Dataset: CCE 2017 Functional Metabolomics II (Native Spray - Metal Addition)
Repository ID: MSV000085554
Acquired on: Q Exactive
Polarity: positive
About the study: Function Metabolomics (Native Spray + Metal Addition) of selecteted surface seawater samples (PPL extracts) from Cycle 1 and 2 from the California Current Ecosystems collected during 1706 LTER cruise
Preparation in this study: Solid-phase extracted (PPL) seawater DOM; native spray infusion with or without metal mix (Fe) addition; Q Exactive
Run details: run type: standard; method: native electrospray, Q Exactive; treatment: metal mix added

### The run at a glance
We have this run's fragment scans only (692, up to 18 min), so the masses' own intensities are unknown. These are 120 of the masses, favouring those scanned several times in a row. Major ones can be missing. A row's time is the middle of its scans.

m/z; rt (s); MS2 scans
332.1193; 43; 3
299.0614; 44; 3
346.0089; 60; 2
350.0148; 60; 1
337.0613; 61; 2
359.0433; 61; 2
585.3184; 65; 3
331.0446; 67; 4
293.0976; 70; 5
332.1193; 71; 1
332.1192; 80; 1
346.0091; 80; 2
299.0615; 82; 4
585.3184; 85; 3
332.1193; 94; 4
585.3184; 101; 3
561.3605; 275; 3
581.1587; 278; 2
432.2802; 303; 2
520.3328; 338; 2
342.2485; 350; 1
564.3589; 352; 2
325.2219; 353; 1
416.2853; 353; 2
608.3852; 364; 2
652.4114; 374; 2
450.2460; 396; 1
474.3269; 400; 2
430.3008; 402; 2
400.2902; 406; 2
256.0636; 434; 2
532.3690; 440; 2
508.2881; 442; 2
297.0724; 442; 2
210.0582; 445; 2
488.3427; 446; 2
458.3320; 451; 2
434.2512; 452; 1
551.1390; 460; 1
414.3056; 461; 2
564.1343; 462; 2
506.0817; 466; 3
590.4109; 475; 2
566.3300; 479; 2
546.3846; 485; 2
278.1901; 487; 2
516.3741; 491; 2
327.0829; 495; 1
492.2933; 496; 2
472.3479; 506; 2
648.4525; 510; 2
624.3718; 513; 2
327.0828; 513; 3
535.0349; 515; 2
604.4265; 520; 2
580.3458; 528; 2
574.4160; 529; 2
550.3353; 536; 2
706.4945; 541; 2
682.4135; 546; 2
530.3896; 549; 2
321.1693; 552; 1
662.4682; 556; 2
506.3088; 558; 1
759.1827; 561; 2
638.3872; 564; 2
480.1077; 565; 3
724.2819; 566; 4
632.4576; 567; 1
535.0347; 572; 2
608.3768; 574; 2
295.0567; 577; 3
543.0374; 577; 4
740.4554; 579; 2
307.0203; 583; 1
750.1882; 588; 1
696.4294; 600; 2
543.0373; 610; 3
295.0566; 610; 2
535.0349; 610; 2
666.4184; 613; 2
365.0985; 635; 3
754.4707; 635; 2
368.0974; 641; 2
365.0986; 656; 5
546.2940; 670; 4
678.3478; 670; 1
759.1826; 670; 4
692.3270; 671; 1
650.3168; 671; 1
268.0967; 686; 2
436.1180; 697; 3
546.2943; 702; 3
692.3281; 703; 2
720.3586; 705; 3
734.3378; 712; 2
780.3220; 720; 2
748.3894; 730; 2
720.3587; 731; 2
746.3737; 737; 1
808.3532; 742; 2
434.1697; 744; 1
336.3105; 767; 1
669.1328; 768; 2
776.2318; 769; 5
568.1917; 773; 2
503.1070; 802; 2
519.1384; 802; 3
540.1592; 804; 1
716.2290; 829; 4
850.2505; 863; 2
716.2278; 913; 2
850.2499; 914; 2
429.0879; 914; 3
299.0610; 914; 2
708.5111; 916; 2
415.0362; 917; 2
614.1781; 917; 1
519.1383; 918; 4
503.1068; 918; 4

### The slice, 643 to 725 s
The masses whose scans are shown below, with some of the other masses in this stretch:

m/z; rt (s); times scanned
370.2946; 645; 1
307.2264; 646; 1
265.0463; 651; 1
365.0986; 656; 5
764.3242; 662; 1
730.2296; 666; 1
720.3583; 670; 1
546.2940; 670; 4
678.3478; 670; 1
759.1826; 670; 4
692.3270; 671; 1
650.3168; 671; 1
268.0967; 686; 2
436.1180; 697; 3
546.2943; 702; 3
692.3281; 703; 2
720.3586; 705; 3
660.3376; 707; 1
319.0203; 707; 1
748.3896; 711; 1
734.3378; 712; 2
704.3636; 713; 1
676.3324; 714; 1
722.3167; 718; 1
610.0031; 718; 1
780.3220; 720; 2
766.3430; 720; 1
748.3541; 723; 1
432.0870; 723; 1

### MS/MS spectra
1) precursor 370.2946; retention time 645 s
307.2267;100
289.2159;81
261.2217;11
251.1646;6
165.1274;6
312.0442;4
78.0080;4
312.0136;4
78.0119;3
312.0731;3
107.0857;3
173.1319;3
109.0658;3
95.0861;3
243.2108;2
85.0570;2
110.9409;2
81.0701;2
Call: Ion C21H40NO4+, likely [M+NH4]+ of C21H36O4; structure open.
Assigned peaks: m/z 307.2267 C19H31O3+; m/z 289.2159 C19H29O2+; m/z 261.2217 C18H29O+; m/z 165.1274 C11H17O+

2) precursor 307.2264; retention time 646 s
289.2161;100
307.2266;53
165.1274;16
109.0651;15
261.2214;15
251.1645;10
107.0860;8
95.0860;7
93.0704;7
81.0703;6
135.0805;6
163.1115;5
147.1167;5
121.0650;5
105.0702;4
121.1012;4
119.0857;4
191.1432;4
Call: Level 3: related to the [M+H]+ ion of 6-Oxocativic acid, CC1=CC(=O)C2C(C)(C)CCCC2(C)C1CCC(C)CC(=O)O, with -CH2 (-14.0157 Da). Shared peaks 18, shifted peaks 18. That gives C19H30O3 ([M+H]+). Treat the relationship as a lead only.
Assigned peaks: m/z 307.2266 C19H31O3+ precursor; m/z 289.2161 C19H29O2+ (H2O lost); m/z 261.2214 C18H29O+ (CH2O2 lost); m/z 165.1274 C11H17O+; m/z 163.1115 C11H15O+; m/z 147.1167 C11H15+; m/z 135.0805 C9H11O+; m/z 121.1012 C9H13+; m/z 121.0650 C8H9O+; m/z 119.0857 C9H11+; m/z 109.0651 C7H9O+; m/z 107.0860 C8H11+; m/z 105.0702 C8H9+; m/z 95.0860 C7H11+; m/z 93.0704 C7H9+; m/z 81.0703 C6H9+

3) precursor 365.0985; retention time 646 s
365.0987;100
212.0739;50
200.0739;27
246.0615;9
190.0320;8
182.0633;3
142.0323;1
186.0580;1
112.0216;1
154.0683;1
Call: Tentative composition C17H21N2O3S2+.
Assigned peaks: m/z 365.0987 C17H21N2O3S2+ precursor; m/z 246.0615 C10H16NO2S2+; m/z 212.0739 C10H14NO2S+; m/z 200.0739 C9H14NO2S+; m/z 190.0320 C10H8NOS+; m/z 182.0633 C9H12NOS+

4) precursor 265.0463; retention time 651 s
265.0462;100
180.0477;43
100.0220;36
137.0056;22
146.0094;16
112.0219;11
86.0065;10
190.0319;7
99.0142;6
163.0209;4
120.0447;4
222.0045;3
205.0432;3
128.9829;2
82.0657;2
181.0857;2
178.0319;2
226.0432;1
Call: Ion C12H13N2OS2+, likely [M+H]+ of C12H12N2OS2; structure open.
Assigned peaks: m/z 265.0462 C12H13N2OS2+ precursor; m/z 222.0045 C10H8NOS2+ (C2H5N lost); m/z 205.0432 C10H9N2OS+ (C2H4S lost); m/z 190.0319 C10H8NOS+ (C2H5NS lost); m/z 180.0477 C9H10NOS+ (C3H3NS lost); m/z 163.0209 C9H7OS+; m/z 146.0094 C5H8NS2+; m/z 137.0056 C7H5OS+; m/z 128.9829 C5H5S2+; m/z 120.0447 C7H6NO+; m/z 112.0219 C5H6NS+; m/z 100.0220 C4H6NS+; m/z 86.0065 C3H4NS+; m/z 82.0657 C5H8N+
Structure candidates for C12H12N2OS2 [M+H]+, most likely first: Oc1ccccc1C1=NC(C2N=CCS2)CS1 (in silico): 0.15; other: 0.85

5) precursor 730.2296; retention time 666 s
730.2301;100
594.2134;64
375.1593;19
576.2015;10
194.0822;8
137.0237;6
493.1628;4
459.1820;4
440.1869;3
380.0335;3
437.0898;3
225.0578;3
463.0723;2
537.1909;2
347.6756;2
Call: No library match. Ranked ion formulas (unconfirmed): C42H36NO11+, score 0.34; C30H40N3O18+, score 0.30.

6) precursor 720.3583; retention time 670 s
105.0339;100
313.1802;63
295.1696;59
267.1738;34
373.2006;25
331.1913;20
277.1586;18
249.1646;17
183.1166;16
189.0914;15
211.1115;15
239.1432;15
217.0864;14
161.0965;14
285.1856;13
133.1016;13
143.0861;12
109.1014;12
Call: Ion C37H54NO13+, likely [M+NH4]+ of C37H50O13; structure open.
Assigned peaks: m/z 373.2006 C22H29O5+; m/z 331.1913 C20H27O4+; m/z 313.1802 C20H25O3+; m/z 295.1696 C20H23O2+; m/z 285.1856 C19H25O2+; m/z 277.1586 C20H21O+; m/z 267.1738 C19H23O+; m/z 249.1646 C19H21+; m/z 239.1432 C17H19O+; m/z 217.0864 C13H13O3+; m/z 211.1115 C15H15O+; m/z 189.0914 C12H13O2+; m/z 183.1166 C14H15+; m/z 161.0965 C11H13O+; m/z 143.0861 C11H11+; m/z 133.1016 C10H13+; m/z 109.1014 C8H13+; m/z 105.0339 C7H5O+

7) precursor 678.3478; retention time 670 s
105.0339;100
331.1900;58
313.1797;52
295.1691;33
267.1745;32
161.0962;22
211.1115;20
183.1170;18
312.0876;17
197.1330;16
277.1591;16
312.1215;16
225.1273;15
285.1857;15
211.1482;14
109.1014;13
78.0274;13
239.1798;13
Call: Tentative composition C35H52NO12+.
Assigned peaks: m/z 331.1900 C20H27O4+; m/z 313.1797 C20H25O3+; m/z 312.1215 C15H20O7+•; m/z 312.0876 C17H14NO5+; m/z 295.1691 C20H23O2+; m/z 285.1857 C19H25O2+; m/z 277.1591 C20H21O+; m/z 267.1745 C19H23O+; m/z 239.1798 C18H23+; m/z 225.1273 C16H17O+; m/z 211.1482 C16H19+; m/z 211.1115 C15H15O+; m/z 197.1330 C15H17+; m/z 183.1170 C14H15+; m/z 161.0962 C11H13O+; m/z 109.1014 C8H13+; m/z 105.0339 C7H5O+

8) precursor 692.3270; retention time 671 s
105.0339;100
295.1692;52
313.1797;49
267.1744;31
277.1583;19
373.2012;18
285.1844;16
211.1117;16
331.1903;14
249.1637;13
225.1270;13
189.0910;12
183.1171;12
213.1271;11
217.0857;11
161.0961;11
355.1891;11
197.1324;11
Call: Ion C35H50NO13+, likely [M+NH4]+ of C35H46O13; structure open. Class: Prenol lipids.
Assigned peaks: m/z 373.2012 C22H29O5+; m/z 331.1903 C20H27O4+; m/z 313.1797 C20H25O3+; m/z 295.1692 C20H23O2+; m/z 285.1844 C19H25O2+; m/z 277.1583 C20H21O+; m/z 267.1744 C19H23O+; m/z 249.1637 C19H21+; m/z 225.1270 C16H17O+; m/z 217.0857 C13H13O3+; m/z 213.1271 C15H17O+; m/z 211.1117 C15H15O+; m/z 197.1324 C15H17+; m/z 189.0910 C12H13O2+; m/z 183.1171 C14H15+; m/z 161.0961 C11H13O+; m/z 105.0339 C7H5O+

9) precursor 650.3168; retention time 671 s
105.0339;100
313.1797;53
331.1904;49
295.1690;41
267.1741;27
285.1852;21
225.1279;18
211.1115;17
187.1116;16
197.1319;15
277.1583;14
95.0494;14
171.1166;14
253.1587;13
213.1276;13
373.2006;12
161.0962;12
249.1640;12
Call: Ion C33H48NO12+, likely [M+NH4]+ of C33H44O12; structure open. Class: Prenol lipids.
Assigned peaks: m/z 373.2006 C22H29O5+; m/z 331.1904 C20H27O4+; m/z 313.1797 C20H25O3+; m/z 295.1690 C20H23O2+; m/z 285.1852 C19H25O2+; m/z 277.1583 C20H21O+; m/z 267.1741 C19H23O+; m/z 253.1587 C18H21O+; m/z 249.1640 C19H21+; m/z 225.1279 C16H17O+; m/z 213.1276 C15H17O+; m/z 211.1115 C15H15O+; m/z 187.1116 C13H15O+; m/z 171.1166 C13H15+; m/z 161.0962 C11H13O+; m/z 105.0339 C7H5O+; m/z 95.0494 C6H7O+

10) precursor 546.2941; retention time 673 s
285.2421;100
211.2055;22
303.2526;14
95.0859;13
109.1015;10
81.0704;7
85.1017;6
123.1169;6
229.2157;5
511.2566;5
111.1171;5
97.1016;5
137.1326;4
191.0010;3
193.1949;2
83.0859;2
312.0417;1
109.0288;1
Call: A weak lead: SQMG 14:0, C23H44O11S, [M+NH4]+.
Assigned peaks: m/z 511.2566 C23H43O10S+ (H2O + NH3 lost); m/z 303.2526 C17H35O4+; m/z 285.2421 C17H33O3+; m/z 229.2157 C14H29O2+; m/z 211.2055 C14H27O+; m/z 123.1169 C9H15+; m/z 111.1171 C8H15+; m/z 109.1015 C8H13+; m/z 97.1016 C7H13+; m/z 95.0859 C7H11+; m/z 85.1017 C6H13+; m/z 81.0704 C6H9+

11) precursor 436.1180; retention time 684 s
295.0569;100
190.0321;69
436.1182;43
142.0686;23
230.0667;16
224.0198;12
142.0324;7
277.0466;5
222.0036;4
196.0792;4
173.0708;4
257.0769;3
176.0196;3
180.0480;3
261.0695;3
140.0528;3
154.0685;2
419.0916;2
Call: Ion C20H26N3O2S3+, likely [M+H]+ of C20H25N3O2S3; structure open.
Assigned peaks: m/z 436.1182 C20H26N3O2S3+ precursor; m/z 295.0569 C13H15N2O2S2+; m/z 277.0466 C13H13N2OS2+; m/z 230.0667 C10H16NOS2+; m/z 224.0198 C10H10NOS2+; m/z 190.0321 C10H8NOS+; m/z 142.0686 C7H12NS+; m/z 142.0324 C6H8NOS+
Structure candidates for C20H25N3O2S3 [M+H]+, most likely first: C=CC1(C)CSC(CC(O)C2CSC(C3CSC(c4ccccc4O)=N3)N2)=N1 (in silico): 0.13; C=C1CSC(C(C)(C)C(O)C2CSC(C3CSC(c4ccccc4O)=N3)N2)=N1 (in silico): 0.05; other: 0.82

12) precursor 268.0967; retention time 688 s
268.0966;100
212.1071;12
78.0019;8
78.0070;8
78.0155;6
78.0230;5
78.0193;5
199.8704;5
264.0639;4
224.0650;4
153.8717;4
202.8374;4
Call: Tentative composition C16H14NO3+.

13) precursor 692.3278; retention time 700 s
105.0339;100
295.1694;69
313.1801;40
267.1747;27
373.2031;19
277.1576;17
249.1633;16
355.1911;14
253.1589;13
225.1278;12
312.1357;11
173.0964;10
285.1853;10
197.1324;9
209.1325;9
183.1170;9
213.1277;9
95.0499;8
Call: Ion C35H50NO13+, likely [M+NH4]+ of C35H46O13; structure open. Class: Prenol lipids.
Assigned peaks: m/z 373.2031 C22H29O5+; m/z 355.1911 C22H27O4+; m/z 313.1801 C20H25O3+; m/z 312.1357 C19H20O4+•; m/z 295.1694 C20H23O2+; m/z 285.1853 C19H25O2+; m/z 267.1747 C19H23O+; m/z 253.1589 C18H21O+; m/z 249.1633 C19H21+; m/z 225.1278 C16H17O+; m/z 213.1277 C15H17O+; m/z 209.1325 C16H17+; m/z 197.1324 C15H17+; m/z 183.1170 C14H15+; m/z 173.0964 C12H13O+; m/z 105.0339 C7H5O+; m/z 95.0499 C6H7O+

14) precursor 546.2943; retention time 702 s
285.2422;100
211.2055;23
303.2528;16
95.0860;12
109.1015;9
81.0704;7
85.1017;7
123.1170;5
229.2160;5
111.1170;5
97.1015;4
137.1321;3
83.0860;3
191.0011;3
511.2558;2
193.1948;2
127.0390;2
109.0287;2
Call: A weak lead: SQMG 14:0, C23H44O11S, [M+NH4]+.
Assigned peaks: m/z 303.2528 C17H35O4+; m/z 285.2422 C17H33O3+; m/z 229.2160 C14H29O2+; m/z 211.2055 C14H27O+; m/z 123.1170 C9H15+; m/z 111.1170 C8H15+; m/z 109.1015 C8H13+; m/z 95.0860 C7H11+; m/z 85.1017 C6H13+; m/z 81.0704 C6H9+

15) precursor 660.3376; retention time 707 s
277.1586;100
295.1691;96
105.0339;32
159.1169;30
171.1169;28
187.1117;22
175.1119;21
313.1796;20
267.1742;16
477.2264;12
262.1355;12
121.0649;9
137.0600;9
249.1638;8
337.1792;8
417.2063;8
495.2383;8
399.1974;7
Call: Ion C35H50NO11+, likely [M+NH4]+ of C35H46O11; structure open.
Assigned peaks: m/z 495.2383 C29H35O7+; m/z 337.1792 C22H25O3+; m/z 313.1796 C20H25O3+; m/z 295.1691 C20H23O2+; m/z 277.1586 C20H21O+; m/z 267.1742 C19H23O+; m/z 262.1355 C19H18O+•; m/z 249.1638 C19H21+; m/z 187.1117 C13H15O+; m/z 175.1119 C12H15O+; m/z 171.1169 C13H15+; m/z 159.1169 C12H15+; m/z 137.0600 C8H9O2+; m/z 121.0649 C8H9O+; m/z 105.0339 C7H5O+

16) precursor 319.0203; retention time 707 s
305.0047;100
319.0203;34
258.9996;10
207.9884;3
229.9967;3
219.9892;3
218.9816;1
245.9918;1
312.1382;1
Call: Ion C14H11N2O3S2+, likely [M+H]+ of C14H10N2O3S2; structure open.
Assigned peaks: m/z 319.0203 C14H11N2O3S2+ precursor; m/z 305.0047 C13H9N2O3S2+ (CH2 lost); m/z 258.9996 C12H7N2OS2+ (C2H4O2 lost)

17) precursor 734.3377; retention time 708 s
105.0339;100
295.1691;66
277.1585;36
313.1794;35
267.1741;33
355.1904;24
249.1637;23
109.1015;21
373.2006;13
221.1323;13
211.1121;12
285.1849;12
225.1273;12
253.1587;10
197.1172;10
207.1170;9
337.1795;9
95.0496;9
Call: Ion C37H52NO14+, likely [M+NH4]+ of C37H48O14; structure open.
Assigned peaks: m/z 373.2006 C22H29O5+; m/z 355.1904 C22H27O4+; m/z 337.1795 C22H25O3+; m/z 313.1794 C20H25O3+; m/z 295.1691 C20H23O2+; m/z 285.1849 C19H25O2+; m/z 277.1585 C20H21O+; m/z 267.1741 C19H23O+; m/z 253.1587 C18H21O+; m/z 249.1637 C19H21+; m/z 225.1273 C16H17O+; m/z 221.1323 C17H17+; m/z 211.1121 C15H15O+; m/z 207.1170 C16H15+; m/z 197.1172 C11H17O3+; m/z 109.1015 C8H13+; m/z 105.0339 C7H5O+; m/z 95.0496 C6H7O+

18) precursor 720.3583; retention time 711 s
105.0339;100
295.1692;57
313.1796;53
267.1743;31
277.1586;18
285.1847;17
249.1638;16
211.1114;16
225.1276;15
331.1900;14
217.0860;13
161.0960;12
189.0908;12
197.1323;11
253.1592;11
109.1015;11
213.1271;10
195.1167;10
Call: Ion C37H54NO13+, likely [M+NH4]+ of C37H50O13; structure open.
Assigned peaks: m/z 331.1900 C20H27O4+; m/z 313.1796 C20H25O3+; m/z 295.1692 C20H23O2+; m/z 285.1847 C19H25O2+; m/z 277.1586 C20H21O+; m/z 267.1743 C19H23O+; m/z 253.1592 C18H21O+; m/z 249.1638 C19H21+; m/z 225.1276 C16H17O+; m/z 217.0860 C13H13O3+; m/z 213.1271 C15H17O+; m/z 211.1114 C15H15O+; m/z 197.1323 C15H17+; m/z 195.1167 C15H15+; m/z 189.0908 C12H13O2+; m/z 161.0960 C11H13O+; m/z 109.1015 C8H13+; m/z 105.0339 C7H5O+

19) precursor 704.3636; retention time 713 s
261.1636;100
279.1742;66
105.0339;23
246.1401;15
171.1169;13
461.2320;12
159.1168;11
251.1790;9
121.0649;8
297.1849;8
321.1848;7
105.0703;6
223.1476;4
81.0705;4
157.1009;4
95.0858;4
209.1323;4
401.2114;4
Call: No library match. Ranked ion formulas (unconfirmed): C37H54NO12+, score 0.55. If C37H54NO12+: assigned product ions: 321.1848 C22H25O2+, 297.1849 C20H25O2+, 279.1742 C20H23O+, 261.1636 C20H21+, 251.1790 C19H23+, 223.1476 C17H19+, 171.1169 C13H15+, 159.1168 C12H15+, 121.0649 C8H9O+, 105.0703 C8H9+, 105.0339 C7H5O+, 81.0705 C6H9+.

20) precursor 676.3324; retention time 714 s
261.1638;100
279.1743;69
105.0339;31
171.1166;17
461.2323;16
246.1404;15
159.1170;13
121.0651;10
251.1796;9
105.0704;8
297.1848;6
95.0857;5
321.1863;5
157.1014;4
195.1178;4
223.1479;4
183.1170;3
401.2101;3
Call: Ion C35H50NO12+, likely [M+NH4]+ of C35H46O12; structure open.
Assigned peaks: m/z 321.1863 C22H25O2+; m/z 297.1848 C20H25O2+; m/z 279.1743 C20H23O+; m/z 261.1638 C20H21+; m/z 251.1796 C19H23+; m/z 246.1404 C19H18+•; m/z 171.1166 C13H15+; m/z 159.1170 C12H15+; m/z 157.1014 C12H13+; m/z 121.0651 C8H9O+; m/z 105.0704 C8H9+; m/z 105.0339 C7H5O+; m/z 95.0857 C7H11+

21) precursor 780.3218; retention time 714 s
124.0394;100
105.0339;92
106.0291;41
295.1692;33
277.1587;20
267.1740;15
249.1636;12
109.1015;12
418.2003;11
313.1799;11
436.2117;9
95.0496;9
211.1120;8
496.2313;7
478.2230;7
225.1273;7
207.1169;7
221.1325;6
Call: [M+H]+ of C41H49NO14; a weak lead is Jatrophane 5, C=C1C(OC(C)=O)C(O)C(OC(=O)c2cccnc2)C(C)(C)C=CC(C)C(OC(C)=O)C2(O)CC(C)(OC(C)=O)C(OC(=O)c3ccccc3)C2C1OC(C)=O or something close to it.
Assigned peaks: m/z 478.2230 C28H32NO6+; m/z 436.2117 C26H30NO5+; m/z 313.1799 C20H25O3+; m/z 295.1692 C20H23O2+; m/z 277.1587 C20H21O+; m/z 267.1740 C19H23O+; m/z 249.1636 C19H21+; m/z 225.1273 C16H17O+; m/z 221.1325 C17H17+; m/z 211.1120 C15H15O+; m/z 207.1169 C16H15+; m/z 124.0394 C6H6NO2+; m/z 109.1015 C8H13+; m/z 106.0291 C6H4NO+; m/z 105.0339 C7H5O+; m/z 95.0496 C6H7O+
Structure candidates for C41H49NO14 [M+H]+, most likely first: Jatrophane 5, C=C1C(OC(C)=O)C(O)C(OC(=O)c2cccnc2)C(C)(C)C=CC(C)C(OC(C)=O)C2(O)CC(C)(OC(C)=O)C(OC(=O)c3ccccc3)C2C1OC(C)=O: 0.32; other: 0.68

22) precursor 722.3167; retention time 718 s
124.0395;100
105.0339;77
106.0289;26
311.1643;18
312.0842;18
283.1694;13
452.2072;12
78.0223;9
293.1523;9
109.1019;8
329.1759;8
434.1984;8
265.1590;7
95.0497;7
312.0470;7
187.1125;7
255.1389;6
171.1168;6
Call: Ion C39H48NO12+, likely [M+H]+ of C39H47NO12; structure open.
Assigned peaks: m/z 452.2072 C26H30NO6+; m/z 434.1984 C26H28NO5+; m/z 329.1759 C20H25O4+; m/z 312.0842 C14H16O8+•; m/z 311.1643 C20H23O3+; m/z 283.1694 C19H23O2+; m/z 265.1590 C19H21O+; m/z 255.1389 C17H19O2+; m/z 187.1125 C13H15O+; m/z 171.1168 C13H15+; m/z 124.0395 C6H6NO2+; m/z 109.1019 C8H13+; m/z 106.0289 C6H4NO+; m/z 105.0339 C7H5O+; m/z 95.0497 C6H7O+

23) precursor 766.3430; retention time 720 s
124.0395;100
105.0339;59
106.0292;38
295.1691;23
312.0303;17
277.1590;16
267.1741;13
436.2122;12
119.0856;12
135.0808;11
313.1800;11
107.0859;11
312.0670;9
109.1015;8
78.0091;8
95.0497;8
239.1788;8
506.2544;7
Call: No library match. Formula: undetermined. Small ions: 135.0808 C9H11O+, 119.0856 C9H11+, 109.1015 C8H13+, 107.0859 C8H11+, 95.0497 C6H7O+.

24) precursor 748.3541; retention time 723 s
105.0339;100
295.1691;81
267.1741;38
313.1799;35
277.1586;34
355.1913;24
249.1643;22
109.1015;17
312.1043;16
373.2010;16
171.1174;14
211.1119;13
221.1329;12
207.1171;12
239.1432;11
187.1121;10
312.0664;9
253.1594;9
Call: Ion C38H54NO14+, likely [M+NH4]+ of C38H50O14; structure open.
Assigned peaks: m/z 373.2010 C22H29O5+; m/z 355.1913 C22H27O4+; m/z 313.1799 C20H25O3+; m/z 312.1043 C21H14NO2+; m/z 295.1691 C20H23O2+; m/z 277.1586 C20H21O+; m/z 267.1741 C19H23O+; m/z 253.1594 C18H21O+; m/z 249.1643 C19H21+; m/z 239.1432 C17H19O+; m/z 221.1329 C17H17+; m/z 211.1119 C15H15O+; m/z 207.1171 C16H15+; m/z 187.1121 C13H15O+; m/z 171.1174 C13H15+; m/z 109.1015 C8H13+; m/z 105.0339 C7H5O+

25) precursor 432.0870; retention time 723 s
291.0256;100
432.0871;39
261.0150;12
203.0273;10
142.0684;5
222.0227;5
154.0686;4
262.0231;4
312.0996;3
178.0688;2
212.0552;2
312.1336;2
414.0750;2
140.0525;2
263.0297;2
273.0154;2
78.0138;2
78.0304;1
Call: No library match. Ranked ion formulas (unconfirmed): C19H18N3O7S+, score 0.34.

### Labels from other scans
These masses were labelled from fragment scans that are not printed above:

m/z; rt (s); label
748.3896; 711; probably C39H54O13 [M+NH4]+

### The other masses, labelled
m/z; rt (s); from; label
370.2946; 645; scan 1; probably C21H36O4 [M+NH4]+
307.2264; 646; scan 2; probably C19H30O3 [M+H]+
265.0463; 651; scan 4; probably C12H12N2OS2 [M+H]+
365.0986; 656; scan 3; tentatively C17H21N2O3S2+
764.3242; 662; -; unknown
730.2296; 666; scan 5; unknown
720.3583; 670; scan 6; probably C37H50O13 [M+NH4]+
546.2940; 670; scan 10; tentatively SQMG 14:0, C23H44O11S [M+NH4]+
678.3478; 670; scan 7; tentatively C35H52NO12+
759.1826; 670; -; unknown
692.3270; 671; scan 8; probably C35H46O13 [M+NH4]+
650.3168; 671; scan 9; probably C33H44O12 [M+NH4]+
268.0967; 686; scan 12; tentatively C16H14NO3+
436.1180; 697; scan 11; probably C20H25N3O2S3 [M+H]+
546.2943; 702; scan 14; tentatively SQMG 14:0, C23H44O11S [M+NH4]+
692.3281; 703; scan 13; probably C35H46O13 [M+NH4]+
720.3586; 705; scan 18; probably C37H50O13 [M+NH4]+
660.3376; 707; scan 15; probably C35H46O11 [M+NH4]+
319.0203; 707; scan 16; probably C14H10N2O3S2 [M+H]+
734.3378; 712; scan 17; probably C37H48O14 [M+NH4]+
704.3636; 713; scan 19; unknown
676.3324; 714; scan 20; probably C35H46O12 [M+NH4]+
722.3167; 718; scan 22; probably C39H47NO12 [M+H]+
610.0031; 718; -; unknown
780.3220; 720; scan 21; tentatively Jatrophane 5 or an isomer, C41H49NO14 [M+H]+
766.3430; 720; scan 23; unknown
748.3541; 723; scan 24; probably C38H50O14 [M+NH4]+
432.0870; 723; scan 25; unknown